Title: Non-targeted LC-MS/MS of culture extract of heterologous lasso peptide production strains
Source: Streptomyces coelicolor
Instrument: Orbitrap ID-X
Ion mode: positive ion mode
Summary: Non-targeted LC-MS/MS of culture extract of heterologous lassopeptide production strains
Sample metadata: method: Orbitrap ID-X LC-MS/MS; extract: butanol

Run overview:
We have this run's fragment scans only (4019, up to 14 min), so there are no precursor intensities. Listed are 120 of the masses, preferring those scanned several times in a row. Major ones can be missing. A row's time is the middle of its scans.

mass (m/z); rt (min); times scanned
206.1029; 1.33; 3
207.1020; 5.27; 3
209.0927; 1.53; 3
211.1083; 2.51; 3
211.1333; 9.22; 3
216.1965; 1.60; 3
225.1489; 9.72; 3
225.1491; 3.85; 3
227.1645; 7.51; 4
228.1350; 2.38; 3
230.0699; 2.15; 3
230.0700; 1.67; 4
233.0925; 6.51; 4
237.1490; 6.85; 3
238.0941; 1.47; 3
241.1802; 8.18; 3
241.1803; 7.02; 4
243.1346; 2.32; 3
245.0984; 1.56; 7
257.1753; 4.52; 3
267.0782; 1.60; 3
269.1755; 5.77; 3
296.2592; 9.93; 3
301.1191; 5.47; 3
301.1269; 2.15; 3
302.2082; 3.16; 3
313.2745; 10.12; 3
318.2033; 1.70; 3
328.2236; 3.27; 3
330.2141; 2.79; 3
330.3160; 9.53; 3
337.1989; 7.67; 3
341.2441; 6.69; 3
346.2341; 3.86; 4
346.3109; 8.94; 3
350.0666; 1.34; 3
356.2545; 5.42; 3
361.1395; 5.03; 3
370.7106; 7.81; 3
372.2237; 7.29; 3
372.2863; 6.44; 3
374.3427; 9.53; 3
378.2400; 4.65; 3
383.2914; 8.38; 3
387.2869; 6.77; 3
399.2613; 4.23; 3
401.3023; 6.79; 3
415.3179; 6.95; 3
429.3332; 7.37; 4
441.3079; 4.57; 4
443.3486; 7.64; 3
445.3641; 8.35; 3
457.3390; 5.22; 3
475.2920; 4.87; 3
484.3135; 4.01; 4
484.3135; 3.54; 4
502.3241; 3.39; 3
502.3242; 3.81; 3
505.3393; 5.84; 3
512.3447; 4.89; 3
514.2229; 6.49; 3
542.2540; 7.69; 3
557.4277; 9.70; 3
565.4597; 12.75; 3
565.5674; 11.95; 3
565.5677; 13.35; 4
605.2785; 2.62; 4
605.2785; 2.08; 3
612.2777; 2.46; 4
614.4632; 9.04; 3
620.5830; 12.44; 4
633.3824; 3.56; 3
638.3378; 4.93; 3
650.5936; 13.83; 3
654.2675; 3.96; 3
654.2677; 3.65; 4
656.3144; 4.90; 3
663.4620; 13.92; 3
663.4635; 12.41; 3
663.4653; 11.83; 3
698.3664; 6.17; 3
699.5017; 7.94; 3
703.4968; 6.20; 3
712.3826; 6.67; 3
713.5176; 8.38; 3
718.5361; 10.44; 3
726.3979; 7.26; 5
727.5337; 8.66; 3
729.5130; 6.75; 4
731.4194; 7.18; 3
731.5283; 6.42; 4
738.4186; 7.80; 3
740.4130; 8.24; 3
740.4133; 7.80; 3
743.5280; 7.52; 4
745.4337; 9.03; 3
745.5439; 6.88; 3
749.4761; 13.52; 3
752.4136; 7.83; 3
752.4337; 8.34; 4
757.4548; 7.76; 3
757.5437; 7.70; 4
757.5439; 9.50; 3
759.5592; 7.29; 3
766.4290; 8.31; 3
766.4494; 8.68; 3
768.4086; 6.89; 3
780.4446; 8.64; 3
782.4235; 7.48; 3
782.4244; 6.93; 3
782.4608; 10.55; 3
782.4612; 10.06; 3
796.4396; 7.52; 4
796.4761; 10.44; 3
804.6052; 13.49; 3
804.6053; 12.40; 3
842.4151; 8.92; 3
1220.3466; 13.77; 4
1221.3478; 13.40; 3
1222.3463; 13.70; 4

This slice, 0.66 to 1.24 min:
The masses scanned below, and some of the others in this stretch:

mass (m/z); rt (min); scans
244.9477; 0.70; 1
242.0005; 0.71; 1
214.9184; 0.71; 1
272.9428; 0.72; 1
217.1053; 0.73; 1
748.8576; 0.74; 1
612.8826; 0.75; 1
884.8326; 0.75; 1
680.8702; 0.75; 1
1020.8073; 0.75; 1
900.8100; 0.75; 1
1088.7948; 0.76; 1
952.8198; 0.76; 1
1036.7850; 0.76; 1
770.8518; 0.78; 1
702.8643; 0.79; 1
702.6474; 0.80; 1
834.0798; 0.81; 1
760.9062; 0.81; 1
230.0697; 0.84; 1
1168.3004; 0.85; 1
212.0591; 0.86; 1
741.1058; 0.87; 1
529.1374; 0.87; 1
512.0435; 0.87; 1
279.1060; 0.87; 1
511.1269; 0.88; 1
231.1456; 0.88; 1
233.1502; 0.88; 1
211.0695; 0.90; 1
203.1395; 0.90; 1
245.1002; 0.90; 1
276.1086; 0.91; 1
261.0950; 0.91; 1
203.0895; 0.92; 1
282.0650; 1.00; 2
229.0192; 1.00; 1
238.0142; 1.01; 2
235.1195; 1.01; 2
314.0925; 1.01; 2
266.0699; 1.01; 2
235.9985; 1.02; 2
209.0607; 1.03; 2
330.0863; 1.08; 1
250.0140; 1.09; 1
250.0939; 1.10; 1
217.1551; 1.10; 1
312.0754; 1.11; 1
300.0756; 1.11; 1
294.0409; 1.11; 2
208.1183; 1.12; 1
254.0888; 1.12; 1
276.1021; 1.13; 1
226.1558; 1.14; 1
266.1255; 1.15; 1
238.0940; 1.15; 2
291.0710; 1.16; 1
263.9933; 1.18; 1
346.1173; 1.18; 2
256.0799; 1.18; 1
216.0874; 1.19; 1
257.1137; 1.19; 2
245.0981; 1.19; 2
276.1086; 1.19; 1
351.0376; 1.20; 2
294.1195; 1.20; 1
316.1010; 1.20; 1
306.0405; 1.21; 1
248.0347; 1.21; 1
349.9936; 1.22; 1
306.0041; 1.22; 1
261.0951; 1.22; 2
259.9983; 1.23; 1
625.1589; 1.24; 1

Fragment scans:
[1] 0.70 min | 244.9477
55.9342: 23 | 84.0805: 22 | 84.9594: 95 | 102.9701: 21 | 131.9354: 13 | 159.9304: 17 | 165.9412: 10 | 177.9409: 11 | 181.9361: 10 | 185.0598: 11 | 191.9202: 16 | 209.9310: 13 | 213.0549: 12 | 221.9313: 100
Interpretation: Likely inorganic or metal-containing ion. Confidence 0.65.

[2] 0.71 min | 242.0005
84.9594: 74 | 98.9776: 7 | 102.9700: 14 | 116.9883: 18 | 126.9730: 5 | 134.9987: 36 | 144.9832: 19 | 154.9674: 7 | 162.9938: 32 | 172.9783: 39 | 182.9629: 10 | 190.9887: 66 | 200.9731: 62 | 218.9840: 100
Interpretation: Ion formula probably C13H5ClNO2+. This ion alone may not settle the call.

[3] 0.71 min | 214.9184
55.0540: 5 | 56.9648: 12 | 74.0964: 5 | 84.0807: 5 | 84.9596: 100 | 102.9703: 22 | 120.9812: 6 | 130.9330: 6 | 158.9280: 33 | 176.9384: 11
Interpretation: Likely inorganic or metal-containing ion. Confidence 0.80.

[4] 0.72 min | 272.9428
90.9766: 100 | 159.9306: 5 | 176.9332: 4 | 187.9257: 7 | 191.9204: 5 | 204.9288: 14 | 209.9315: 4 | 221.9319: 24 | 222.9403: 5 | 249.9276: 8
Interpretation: Likely inorganic or metal-containing ion. Confidence 0.80.

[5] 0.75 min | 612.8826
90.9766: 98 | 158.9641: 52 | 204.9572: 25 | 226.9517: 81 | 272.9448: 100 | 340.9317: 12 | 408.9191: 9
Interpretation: Likely inorganic or metal-containing ion. Confidence 0.80.

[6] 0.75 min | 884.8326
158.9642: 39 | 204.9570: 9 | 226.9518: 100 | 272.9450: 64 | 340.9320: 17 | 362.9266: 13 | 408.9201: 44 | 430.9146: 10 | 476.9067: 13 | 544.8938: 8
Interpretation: Reads as salt cluster ion (C12H23O24S2PNa7K2+). Confidence 0.80.

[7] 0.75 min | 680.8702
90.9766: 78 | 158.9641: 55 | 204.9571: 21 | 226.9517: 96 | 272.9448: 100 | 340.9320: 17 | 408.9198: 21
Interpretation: Likely inorganic or metal-containing ion. Confidence 0.80.

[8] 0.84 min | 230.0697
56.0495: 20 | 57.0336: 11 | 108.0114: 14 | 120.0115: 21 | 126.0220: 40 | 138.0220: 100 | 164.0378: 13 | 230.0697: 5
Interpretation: Putatively TES (C6H15NO6S, [M+H]+): O=S(=O)(O)CCNC(CO)(CO)CO.
Fragment ions:
  56.0495: C3H6N+
  57.0336: C3H5O+
  108.0114: C2H6NO2S+ (C4H10O4 lost)
  120.0115: C3H6NO2S+
  126.0220: C2H8NO3S+ (C4H8O3 lost)
  138.0220: C3H8NO3S+ (C3H8O3 lost)
  164.0378: C5H10NO3S+
  230.0697: precursor

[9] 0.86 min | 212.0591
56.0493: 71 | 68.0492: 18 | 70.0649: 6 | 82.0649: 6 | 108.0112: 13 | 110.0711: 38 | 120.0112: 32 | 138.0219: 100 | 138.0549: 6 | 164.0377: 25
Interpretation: Elutes with scan 8, and together they fit one molecule, C6H15NO6S, as [M+H]+ there and [M+H-H2O]+ here. So this ion is probably C6H14NO5S+.
Fragment ions:
  56.0493: C3H6N+ (C3H8O5S lost)
  68.0492: C4H6N+
  70.0649: C4H8N+ (C2H6O5S lost)
  82.0649: C5H8N+
  108.0112: C2H6NO2S+ (C4H8O3 lost)
  120.0112: C3H6NO2S+ (C3H8O3 lost)
  138.0219: C3H8NO3S+ (C3H6O2 lost)
  164.0377: C5H10NO3S+ (CH4O2 lost)
Candidates for C6H15NO6S [M+H-H2O]+, with the chance of each:
  TES, O=S(=O)(O)CCNC(CO)(CO)CO (0.19)
  not listed (0.81)

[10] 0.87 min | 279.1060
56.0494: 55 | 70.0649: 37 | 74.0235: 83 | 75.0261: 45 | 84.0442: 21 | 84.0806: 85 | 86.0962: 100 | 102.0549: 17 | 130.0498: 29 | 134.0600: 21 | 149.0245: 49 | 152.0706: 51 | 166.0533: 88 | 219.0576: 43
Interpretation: Fragments with one fitting formula: 152.0706 C8H10NO2+, 130.0498 C5H8NO3+, 102.0549 C4H8NO2+, 86.0962 C5H12N+, 84.0806 C5H10N+, 84.0442 C4H6NO+, 74.0235 C2H4NO2+, 70.0649 C4H8N+, 56.0494 C3H6N+. Commonly read as 86.0962 (leucine or isoleucine immonium), 84.0806 (lysine or pipecolate immonium), 84.0442 (glutamate or glutamine fragment), though other structures fit. No confident formula. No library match.

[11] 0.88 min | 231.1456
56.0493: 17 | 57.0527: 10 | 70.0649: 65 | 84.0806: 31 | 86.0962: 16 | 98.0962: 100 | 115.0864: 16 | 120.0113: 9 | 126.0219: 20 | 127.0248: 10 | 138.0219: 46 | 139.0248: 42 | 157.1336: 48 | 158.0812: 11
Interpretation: Ion formula probably C9H19N4O3+. The call may need more than this one scan. Confidence 0.84.
Fragment ions:
  56.0493: C3H6N+ (C6H13N3O3 lost)
  70.0649: C4H8N+ (C5H11N3O3 lost)
  84.0806: C5H10N+ (C4H9N3O3 lost)
  86.0962: C5H12N+ (C4H7N3O3 lost)
  98.0962: C6H12N+ (C3H7N3O3 lost)
  115.0864: C5H11N2O+ (C4H8N2O2 lost)
  157.1336: C8H17N2O+ (CH2N2O2 lost)
  158.0812: C7H12NO3+ (C2H7N3 lost)

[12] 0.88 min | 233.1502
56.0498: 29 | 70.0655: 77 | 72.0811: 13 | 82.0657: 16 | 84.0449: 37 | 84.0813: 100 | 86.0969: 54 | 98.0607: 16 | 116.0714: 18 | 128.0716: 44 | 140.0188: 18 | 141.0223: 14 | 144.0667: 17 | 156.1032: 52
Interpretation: Ion formula probably C10H21N2O4+. Confidence 0.89.
Fragment ions:
  56.0498: C3H6N+ (C7H15NO4 lost)
  70.0655: C4H8N+ (C6H13NO4 lost)
  72.0811: C4H10N+ (C6H11NO4 lost)
  82.0657: C5H8N+ (C5H13NO4 lost)
  84.0449: C4H6NO+ (C6H15NO3 lost)
  84.0813: C5H10N+ (C5H11NO4 lost)
  86.0969: C5H12N+ (C5H9NO4 lost)
  98.0607: C5H8NO+ (C5H13NO3 lost)
  116.0714: C5H10NO2+ (C5H11NO2 lost)
  128.0716: C6H10NO2+ (C4H11NO2 lost)

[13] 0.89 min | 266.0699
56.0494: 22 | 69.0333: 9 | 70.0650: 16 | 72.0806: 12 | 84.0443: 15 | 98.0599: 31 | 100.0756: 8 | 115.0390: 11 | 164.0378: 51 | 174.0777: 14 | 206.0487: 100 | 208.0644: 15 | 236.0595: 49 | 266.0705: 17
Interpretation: Ion C9H16NO6S+, likely [M+H]+ of C9H15NO6S; structure open. Confidence 0.70.
Fragment ions:
  56.0494: C3H6N+
  69.0333: C4H5O+ (C5H11NO5S lost)
  70.0650: C4H8N+ (C5H8O6S lost)
  72.0806: C4H10N+ (C5H6O6S lost)
  84.0443: C4H6NO+ (C5H10O5S lost)
  98.0599: C5H8NO+ (C4H8O5S lost)
  100.0756: C5H10NO+ (C4H6O5S lost)
  115.0390: C5H7O3+ (C4H9NO3S lost)
  164.0378: C5H10NO3S+ (C4H6O3 lost)
  206.0487: C7H12NO4S+ (C2H4O2 lost)
  208.0644: C7H14NO4S+ (C2H2O2 lost)
  236.0595: C8H14NO5S+ (CH2O lost)
  266.0705: precursor

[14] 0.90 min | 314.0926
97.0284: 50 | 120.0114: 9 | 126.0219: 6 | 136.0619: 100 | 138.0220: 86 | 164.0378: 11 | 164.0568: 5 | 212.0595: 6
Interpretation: Likely 5'-Deoxy-5'-(methylsulfinyl)adenosine, C[S+]([O-])CC1OC(n2cnc3c(N)ncnc32)C(O)C1O (C11H15N5O4S, [M+H]+). Confidence 0.71. Class: 5'-deoxyribonucleosides.
Fragment ions:
  97.0284: C5H5O2+
  120.0114: C3H6NO2S+ (C8H10N4O2 lost)
  126.0219: C2H8NO3S+ (C9H8N4O lost)
  136.0619: C5H6N5+ protonated adenine
  138.0220: C3H8NO3S+ (C8H8N4O lost)
  164.0378: C5H10NO3S+ (C6H6N4O lost)
  164.0568: C6H6N5O+ (C5H10O3S lost)
  212.0595: C7H10N5OS+ (C4H6O3 lost)
Candidates for C11H15N5O4S [M+H]+, with the chance of each:
  5'-Deoxy-5'-(methylsulfinyl)adenosine, C[S+]([O-])CC1OC(n2cnc3c(N)ncnc32)C(O)C1O (0.71)
  not listed (0.29)

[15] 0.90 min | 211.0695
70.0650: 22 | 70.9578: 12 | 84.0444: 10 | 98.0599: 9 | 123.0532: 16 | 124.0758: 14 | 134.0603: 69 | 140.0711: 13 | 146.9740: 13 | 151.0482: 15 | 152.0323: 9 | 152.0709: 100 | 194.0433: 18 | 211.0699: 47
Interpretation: Neutral losses: NH3 to 194.0433, C2H4O2 to 151.0482. Fragments with one fitting formula: 140.0711 C7H10NO2+, 124.0758 C7H10NO+, 98.0599 C5H8NO+, 84.0444 C4H6NO+, 70.0650 C4H8N+. Commonly read as 70.0650 (proline immonium), though other structures fit. No confident formula. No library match.

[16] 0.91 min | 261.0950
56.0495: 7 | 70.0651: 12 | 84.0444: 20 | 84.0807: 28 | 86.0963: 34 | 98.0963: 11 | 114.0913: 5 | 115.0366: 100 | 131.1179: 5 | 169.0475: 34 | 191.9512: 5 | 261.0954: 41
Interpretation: Neutral losses: C6H10O4 to 115.0366. Fragments with one fitting formula: 114.0913 C6H12NO+, 98.0963 C6H12N+, 86.0963 C5H12N+, 84.0807 C5H10N+, 84.0444 C4H6NO+, 70.0651 C4H8N+, 56.0495 C3H6N+. Commonly read as 86.0963 (leucine or isoleucine immonium), 84.0807 (lysine or pipecolate immonium), 84.0444 (glutamate or glutamine fragment), though other structures fit. No confident formula. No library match.

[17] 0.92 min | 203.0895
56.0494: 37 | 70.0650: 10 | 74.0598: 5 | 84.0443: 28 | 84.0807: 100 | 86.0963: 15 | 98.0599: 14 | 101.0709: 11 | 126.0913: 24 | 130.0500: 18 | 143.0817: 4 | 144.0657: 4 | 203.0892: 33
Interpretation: Fragments with one fitting formula: 130.0500 C5H8NO3+, 126.0913 C7H12NO+, 101.0709 C4H9N2O+, 98.0599 C5H8NO+, 84.0807 C5H10N+, 84.0443 C4H6NO+, 70.0650 C4H8N+, 56.0494 C3H6N+. Commonly read as 84.0807 (lysine or pipecolate immonium), 84.0443 (glutamate or glutamine fragment), though other structures fit. No confident formula. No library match.

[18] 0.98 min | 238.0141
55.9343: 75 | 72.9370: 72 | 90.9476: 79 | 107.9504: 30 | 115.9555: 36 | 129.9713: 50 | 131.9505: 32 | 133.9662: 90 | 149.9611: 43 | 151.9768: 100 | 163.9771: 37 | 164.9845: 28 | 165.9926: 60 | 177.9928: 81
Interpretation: Likely inorganic or metal-containing ion. Confidence 0.80.

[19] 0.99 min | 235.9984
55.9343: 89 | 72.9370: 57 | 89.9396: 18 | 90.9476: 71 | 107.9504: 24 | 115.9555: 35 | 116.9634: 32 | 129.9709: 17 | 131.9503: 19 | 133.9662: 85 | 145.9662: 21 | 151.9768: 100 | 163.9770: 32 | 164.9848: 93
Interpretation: Likely inorganic or metal-containing ion. Confidence 0.80.

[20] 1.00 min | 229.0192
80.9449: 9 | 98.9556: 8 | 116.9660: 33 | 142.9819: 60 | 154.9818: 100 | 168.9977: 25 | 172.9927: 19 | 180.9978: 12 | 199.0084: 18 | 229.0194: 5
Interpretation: Neutral losses: CH2O to 199.0084, C2H4O2 to 168.9977. No confident formula. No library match.

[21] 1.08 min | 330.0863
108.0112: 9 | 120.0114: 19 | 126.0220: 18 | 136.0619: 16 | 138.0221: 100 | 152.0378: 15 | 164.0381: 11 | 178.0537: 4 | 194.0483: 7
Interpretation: Ion formula probably C10H20NO9S+. This ion alone may not settle the call. Confidence 0.75.
Fragment ions:
  108.0112: C2H6NO2S+
  120.0114: C3H6NO2S+
  126.0220: C2H8NO3S+
  138.0221: C3H8NO3S+ (C7H12O6 lost)
  152.0378: C4H10NO3S+ (C6H10O6 lost)
  164.0381: C5H10NO3S+ (C5H10O6 lost)
  178.0537: C6H12NO3S+ (C4H8O6 lost)
  194.0483: C6H12NO4S+ (C4H8O5 lost)

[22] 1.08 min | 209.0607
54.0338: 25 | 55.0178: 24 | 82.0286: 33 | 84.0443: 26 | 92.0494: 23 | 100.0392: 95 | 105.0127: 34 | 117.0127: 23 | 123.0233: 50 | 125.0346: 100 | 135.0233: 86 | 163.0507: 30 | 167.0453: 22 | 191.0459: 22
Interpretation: Fragments with one fitting formula: 100.0392 C4H6NO2+, 92.0494 C6H6N+, 84.0443 C4H6NO+, 55.0178 C3H3O+, 54.0338 C3H4N+. Commonly read as 84.0443 (glutamate or glutamine fragment), though other structures fit. No confident formula. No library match.

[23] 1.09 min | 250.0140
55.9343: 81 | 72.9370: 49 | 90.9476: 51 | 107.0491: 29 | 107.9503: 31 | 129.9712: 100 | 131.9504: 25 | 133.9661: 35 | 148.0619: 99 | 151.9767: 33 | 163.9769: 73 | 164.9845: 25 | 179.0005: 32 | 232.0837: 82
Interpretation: Likely inorganic or metal-containing ion. Confidence 0.80.

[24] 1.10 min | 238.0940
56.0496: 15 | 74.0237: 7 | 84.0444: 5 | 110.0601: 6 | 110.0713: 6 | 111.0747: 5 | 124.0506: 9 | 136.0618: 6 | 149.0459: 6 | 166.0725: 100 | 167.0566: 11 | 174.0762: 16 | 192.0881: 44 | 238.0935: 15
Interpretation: Ion C9H12N5O3+, likely [M+H]+ of C9H11N5O3; structure open. Confidence 0.96.
Fragment ions:
  56.0496: C3H6N+ (C6H6N4O3 lost)
  74.0237: C2H4NO2+ (C7H8N4O lost)
  84.0444: C4H6NO+ (C5H6N4O2 lost)
  110.0601: C6H8NO+ (C3H4N4O2 lost)
  110.0713: C5H8N3+ (C4H4N2O3 lost)
  124.0506: C5H6N3O+ (C4H6N2O2 lost)
  136.0618: C5H6N5+ (C4H6O3 lost)
  149.0459: C6H5N4O+ (C3H7NO2 lost)
  166.0725: C6H8N5O+ (C3H4O2 lost)
  167.0566: C6H7N4O2+ (C3H5NO lost)
  192.0881: C8H10N5O+ (CH2O2 lost)
  238.0935: precursor
Candidates for C9H11N5O3 [M+H]+, with the chance of each:
  CC(O)C(=O)Nc1nc2c(ncn2C)c(=O)[nH]1 (in silico) (0.11)
  3-(2-amino-8-methyl-6-oxo-1H-purin-9-yl)propanoic acid, Cc1nc2c(=O)[nH]c(N)nc2n1CCC(=O)O (0.06)
  Cc1nc2nc(NC(=O)C(C)O)[nH]c(=O)c2[nH]1 (in silico) (0.03)
  not listed (0.80)

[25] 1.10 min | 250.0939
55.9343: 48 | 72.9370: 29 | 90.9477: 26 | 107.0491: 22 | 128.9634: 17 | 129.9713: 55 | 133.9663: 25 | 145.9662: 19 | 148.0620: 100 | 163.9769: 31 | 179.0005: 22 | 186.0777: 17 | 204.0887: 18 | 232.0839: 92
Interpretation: Ion C10H12N5O3+, likely [M+H]+ of C10H11N5O3; structure open. Some main peaks are unassigned, so the spectrum may be mixed.

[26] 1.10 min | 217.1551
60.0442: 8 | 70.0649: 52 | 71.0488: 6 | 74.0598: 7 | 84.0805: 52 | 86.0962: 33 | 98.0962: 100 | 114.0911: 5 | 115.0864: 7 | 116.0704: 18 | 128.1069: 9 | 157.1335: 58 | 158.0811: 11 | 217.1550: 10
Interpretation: Ion C10H21N2O3+, likely [M+H]+ of C10H20N2O3; structure open. Confidence 0.86.
Fragment ions:
  60.0442: C2H6NO+ (C8H15NO2 lost)
  70.0649: C4H8N+ (C6H13NO3 lost)
  71.0488: C4H7O+ (C6H14N2O2 lost)
  74.0598: C3H8NO+ (C7H13NO2 lost)
  84.0805: C5H10N+ (C5H11NO3 lost)
  86.0962: C5H12N+ (C5H9NO3 lost)
  98.0962: C6H12N+ (C4H9NO3 lost)
  114.0911: C6H12NO+ (C4H9NO2 lost)
  115.0864: C5H11N2O+ (C5H10O2 lost)
  116.0704: C5H10NO2+ (C5H11NO lost)
  128.1069: C7H14NO+ (C3H7NO2 lost)
  157.1335: C8H17N2O+ (C2H4O2 lost)
  158.0811: C7H12NO3+ (C3H9N lost)
  217.1550: precursor

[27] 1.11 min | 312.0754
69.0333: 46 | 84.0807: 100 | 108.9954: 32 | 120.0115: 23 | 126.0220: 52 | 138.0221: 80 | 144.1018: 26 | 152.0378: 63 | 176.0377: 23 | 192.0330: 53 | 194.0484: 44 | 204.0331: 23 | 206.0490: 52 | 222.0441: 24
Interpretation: Ion C10H18NO8S+, likely [M+H]+ of C10H17NO8S; structure open. Confidence 0.82.
Fragment ions:
  69.0333: C4H5O+
  84.0807: C5H10N+
  108.9954: C2H5O3S+
  120.0115: C3H6NO2S+ (C7H12O6 lost)
  126.0220: C2H8NO3S+ (C8H10O5 lost)
  138.0221: C3H8NO3S+ (C7H10O5 lost)
  144.1018: C7H14NO2+ (C3H4O6S lost)
  152.0378: C4H10NO3S+ (C6H8O5 lost)
  176.0377: C6H10NO3S+ (C4H8O5 lost)
  192.0330: C6H10NO4S+ (C4H8O4 lost)
  194.0484: C6H12NO4S+ (C4H6O4 lost)
  204.0331: C7H10NO4S+ (C3H8O4 lost)
  206.0490: C7H12NO4S+ (C3H6O4 lost)
  222.0441: C7H12NO5S+ (C3H6O3 lost)

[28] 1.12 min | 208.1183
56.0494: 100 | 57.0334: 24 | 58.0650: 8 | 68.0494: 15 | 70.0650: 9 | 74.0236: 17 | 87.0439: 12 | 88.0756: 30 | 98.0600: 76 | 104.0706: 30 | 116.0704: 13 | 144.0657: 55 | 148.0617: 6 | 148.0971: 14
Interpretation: Composition C8H18NO5+; not identified further. Confidence 0.99.
Fragment ions:
  56.0494: C3H6N+ (C5H12O5 lost)
  57.0334: C3H5O+ (C5H13NO4 lost)
  58.0650: C3H8N+ (C5H10O5 lost)
  68.0494: C4H6N+
  70.0650: C4H8N+ (C4H10O5 lost)
  74.0236: C2H4NO2+ (C6H14O3 lost)
  87.0439: C4H7O2+ (C4H11NO3 lost)
  88.0756: C4H10NO+ (C4H8O4 lost)
  98.0600: C5H8NO+
  104.0706: C4H10NO2+ (C4H8O3 lost)
  116.0704: C5H10NO2+ (C3H8O3 lost)
  144.0657: C6H10NO3+
  148.0971: C6H14NO3+ (C2H4O2 lost)

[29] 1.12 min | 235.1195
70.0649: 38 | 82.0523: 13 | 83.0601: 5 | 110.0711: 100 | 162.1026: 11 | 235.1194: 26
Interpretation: Putatively Cyclo(his-pro) (C11H14N4O2, [M+H]+): O=C1NC(Cc2cnc[nH]2)C(=O)N2CCCC12.
Fragment ions:
  70.0649: C4H8N+ (C7H7N3O2 lost)
  83.0601: C4H7N2+ (C7H8N2O2 lost)
  110.0711: C5H8N3+ (C6H7NO2 lost)
  162.1026: C9H12N3+ (C2H3NO2 lost)
  235.1194: precursor

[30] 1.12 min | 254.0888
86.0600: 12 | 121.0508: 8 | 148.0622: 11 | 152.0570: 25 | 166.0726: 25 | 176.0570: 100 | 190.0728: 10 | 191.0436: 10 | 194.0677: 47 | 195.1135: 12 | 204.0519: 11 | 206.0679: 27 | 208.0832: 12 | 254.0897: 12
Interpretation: Ion C9H12N5O4+, likely [M+H]+ of C9H11N5O4; structure open. Confidence 0.99. Class: Pteridines and derivatives.
Fragment ions:
  86.0600: C4H8NO+ (C5H4N4O3 lost)
  121.0508: C5H5N4+ (C4H7NO4 lost)
  148.0622: C6H6N5+ (C3H6O4 lost)
  152.0570: C5H6N5O+ (C4H6O3 lost)
  166.0726: C6H8N5O+ (C3H4O3 lost)
  176.0570: C7H6N5O+ (C2H6O3 lost)
  190.0728: C8H8N5O+ (CH2O2 + H2O lost)
  191.0436: C7H5N5O2+•
  194.0677: C7H8N5O2+ (C2H4O2 lost)
  204.0519: C8H6N5O2+
  206.0679: C8H8N5O2+ (CH4O2 lost)
  208.0832: C8H10N5O2+ (CH2O2 lost)
  254.0897: precursor

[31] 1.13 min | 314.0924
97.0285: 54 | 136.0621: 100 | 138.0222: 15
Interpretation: [M+H]+ of 5'-Deoxy-5'-(methylsulfinyl)adenosine (C11H15N5O4S); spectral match. CS(=O)CC1OC(n2cnc3c(N)ncnc32)C(O)C1O.
Fragment ions:
  97.0285: C5H5O2+
  136.0621: C5H6N5+ protonated adenine

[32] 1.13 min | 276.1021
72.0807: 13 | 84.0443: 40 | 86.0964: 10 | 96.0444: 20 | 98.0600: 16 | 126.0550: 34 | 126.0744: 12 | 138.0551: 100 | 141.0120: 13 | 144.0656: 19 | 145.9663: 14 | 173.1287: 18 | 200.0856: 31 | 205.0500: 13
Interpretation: Ion formula probably C10H18N3O4S+. Confidence 0.58.
Fragment ions:
  72.0807: C4H10N+
  84.0443: C4H6NO+ (C6H12N2O3S lost)
  86.0964: C5H12N+ (C5H6N2O4S lost)
  96.0444: C5H6NO+ (C5H12N2O3S lost)
  98.0600: C5H8NO+ (C5H10N2O3S lost)
  126.0550: C6H8NO2+ (C4H10N2O2S lost)
  138.0551: C7H8NO2+ (C3H10N2O2S lost)
  141.0120: C5H5N2OS+ (C5H13NO3 lost)
  144.0656: C6H10NO3+ (C4H8N2OS lost)
  173.1287: C8H17N2O2+ (C2HNO2S lost)
  200.0856: C8H14N3OS+ (C2H4O3 lost)

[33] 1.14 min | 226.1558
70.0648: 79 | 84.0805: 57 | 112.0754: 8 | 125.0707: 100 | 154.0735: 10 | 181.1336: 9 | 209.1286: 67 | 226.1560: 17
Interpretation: Ion C11H20N3O2+, likely [M+H]+ of C11H19N3O2; structure open. Confidence 0.82.
Fragment ions:
  70.0648: C4H8N+ (C7H12N2O2 lost)
  84.0805: C5H10N+ (C6H10N2O2 lost)
  112.0754: C6H10NO+ (C5H10N2O lost)
  125.0707: C6H9N2O+ (C5H11NO lost)
  181.1336: C10H17N2O+ (CH3NO lost)
  209.1286: C11H17N2O2+ (NH3 lost)
  226.1560: precursor

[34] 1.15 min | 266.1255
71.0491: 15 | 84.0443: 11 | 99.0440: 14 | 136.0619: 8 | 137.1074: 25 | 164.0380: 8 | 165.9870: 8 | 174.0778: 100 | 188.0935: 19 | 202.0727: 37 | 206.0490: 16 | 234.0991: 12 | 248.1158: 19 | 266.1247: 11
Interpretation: Ion formula probably C11H16N5O3+. Confidence 0.64.
Fragment ions:
  71.0491: C4H7O+ (C7H9N5O2 lost)
  84.0443: C4H6NO+ (C7H10N4O2 lost)
  99.0440: C5H7O2+ (C6H9N5O lost)
  136.0619: C5H6N5+ (C6H10O3 lost)
  137.1074: C8H13N2+ (C3H3N3O3 lost)
  174.0778: C8H8N5+ (C3H8O3 lost)
  188.0935: C9H10N5+ (C2H6O3 lost)
  202.0727: C9H8N5O+
  234.0991: C10H12N5O2+ (CH4O lost)
  266.1247: precursor

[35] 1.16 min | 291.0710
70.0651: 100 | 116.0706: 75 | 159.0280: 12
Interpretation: Ion C10H12N4NaO5+, likely [M+Na]+ of C10H12N4O5; structure open. This scan alone may not settle the call. Confidence 0.70.
Fragment ions:
  70.0651: C4H8N+
  116.0706: C5H10NO2+ (C5H2N3NaO3 lost)
  159.0280: C5H4N4NaO+ (C5H8O4 lost)
Candidates for C10H12N4O5 [M+Na]+, with the chance of each:
  O=c1[nH]c(=O)c2ncn(C3CC(O)C(CO)O3)c2[nH]1 (0.12)
  xanthosine, O=c1nc(O)c2c(ncn2C2CC(O)C(CO)O2)[nH]1 (0.03)
  not listed (0.85)

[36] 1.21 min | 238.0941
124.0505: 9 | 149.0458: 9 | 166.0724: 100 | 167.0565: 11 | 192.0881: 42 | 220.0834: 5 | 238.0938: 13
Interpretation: Ion C9H12N5O3+, likely [M+H]+ of C9H11N5O3; structure open. Confidence 0.95.
Fragment ions:
  124.0505: C5H6N3O+ (C4H6N2O2 lost)
  149.0458: C6H5N4O+ (C3H7NO2 lost)
  166.0724: C6H8N5O+ (C3H4O2 lost)
  167.0565: C6H7N4O2+ (C3H5NO lost)
  192.0881: C8H10N5O+ (CH2O2 lost)
  220.0834: C9H10N5O2+ (H2O lost)
  238.0938: precursor

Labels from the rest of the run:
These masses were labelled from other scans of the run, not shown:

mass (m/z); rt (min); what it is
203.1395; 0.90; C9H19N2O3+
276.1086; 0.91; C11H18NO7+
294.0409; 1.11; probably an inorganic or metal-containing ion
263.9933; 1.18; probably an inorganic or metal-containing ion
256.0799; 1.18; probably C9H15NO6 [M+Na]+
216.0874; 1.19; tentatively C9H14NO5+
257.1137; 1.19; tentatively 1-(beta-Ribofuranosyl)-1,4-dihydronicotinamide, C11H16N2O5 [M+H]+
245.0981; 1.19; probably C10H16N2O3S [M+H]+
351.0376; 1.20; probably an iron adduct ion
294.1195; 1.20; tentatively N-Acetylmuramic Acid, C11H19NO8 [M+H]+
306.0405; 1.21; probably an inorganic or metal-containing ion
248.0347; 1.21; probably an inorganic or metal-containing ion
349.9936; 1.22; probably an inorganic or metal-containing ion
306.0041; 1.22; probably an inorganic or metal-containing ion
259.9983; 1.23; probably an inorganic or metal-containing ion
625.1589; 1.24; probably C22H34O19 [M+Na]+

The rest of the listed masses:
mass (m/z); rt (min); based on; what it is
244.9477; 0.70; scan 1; probably an inorganic or metal-containing ion
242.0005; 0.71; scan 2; tentatively C13H5ClNO2+
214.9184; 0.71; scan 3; probably an inorganic or metal-containing ion
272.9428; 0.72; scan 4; probably an inorganic or metal-containing ion
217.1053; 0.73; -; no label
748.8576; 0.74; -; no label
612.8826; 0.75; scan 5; probably an inorganic or metal-containing ion
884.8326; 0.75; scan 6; probably a salt cluster ion
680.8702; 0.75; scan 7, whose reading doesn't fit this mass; no label
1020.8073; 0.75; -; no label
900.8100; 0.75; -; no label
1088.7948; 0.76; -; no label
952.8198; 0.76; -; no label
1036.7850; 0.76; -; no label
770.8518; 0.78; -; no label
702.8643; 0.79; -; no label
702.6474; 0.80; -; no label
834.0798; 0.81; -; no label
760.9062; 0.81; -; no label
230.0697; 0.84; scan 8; putatively TES, C6H15NO6S [M+H]+, usually a lab contaminant
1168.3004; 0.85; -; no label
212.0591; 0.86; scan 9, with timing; probably [M+H-H2O]+ of the molecule that gives 230.0697 (putatively TES), usually a lab contaminant
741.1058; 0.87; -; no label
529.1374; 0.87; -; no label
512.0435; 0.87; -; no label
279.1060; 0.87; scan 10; no label
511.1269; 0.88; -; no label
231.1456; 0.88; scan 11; tentatively C9H19N4O3+
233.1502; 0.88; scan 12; tentatively C10H21N2O4+
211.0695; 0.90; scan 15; no label
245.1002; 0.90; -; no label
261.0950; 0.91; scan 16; no label
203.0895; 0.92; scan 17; no label
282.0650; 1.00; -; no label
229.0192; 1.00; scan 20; no label
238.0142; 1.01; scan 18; probably an inorganic or metal-containing ion
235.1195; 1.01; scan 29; putatively Cyclo(his-pro), C11H14N4O2 [M+H]+
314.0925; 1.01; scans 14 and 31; likely 5'-Deoxy-5'-(methylsulfinyl)adenosine, C11H15N5O4S [M+H]+
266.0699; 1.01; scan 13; probably C9H15NO6S [M+H]+
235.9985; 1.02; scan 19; probably an inorganic or metal-containing ion
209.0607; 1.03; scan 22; no label
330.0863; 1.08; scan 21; tentatively C10H20NO9S+
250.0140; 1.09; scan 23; probably an inorganic or metal-containing ion
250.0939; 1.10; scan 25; probably C10H11N5O3 [M+H]+ (the spectrum may be mixed)
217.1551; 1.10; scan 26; probably C10H20N2O3 [M+H]+
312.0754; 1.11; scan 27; probably C10H17NO8S [M+H]+
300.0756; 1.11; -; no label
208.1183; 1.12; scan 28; C8H18NO5+
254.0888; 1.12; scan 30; probably C9H11N5O4 [M+H]+
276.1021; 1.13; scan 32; tentatively C10H18N3O4S+
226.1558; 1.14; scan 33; probably C11H19N3O2 [M+H]+
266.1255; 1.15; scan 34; tentatively C11H16N5O3+
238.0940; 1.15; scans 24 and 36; probably C9H11N5O3 [M+H]+
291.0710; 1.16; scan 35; probably C10H12N4O5 [M+Na]+
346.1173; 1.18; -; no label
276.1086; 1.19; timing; probably [M+H-H2O]+ of the molecule that gives 294.1195 (tentatively N-Acetylmuramic Acid)
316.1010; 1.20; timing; probably [M+Na]+ of the molecule that gives 294.1195 (tentatively N-Acetylmuramic Acid)
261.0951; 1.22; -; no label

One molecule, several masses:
- At 0.84 min, 2 masses probably come from one molecule, putatively TES (C6H15NO6S), usually a lab contaminant: 230.0697 [M+H]+ and 212.0591 [M+H-H2O]+.
- At 1.20 min, 3 masses probably come from one molecule, tentatively N-Acetylmuramic Acid (C11H19NO8): 294.1195 [M+H]+, 316.1010 [M+Na]+ and 276.1086 [M+H-H2O]+.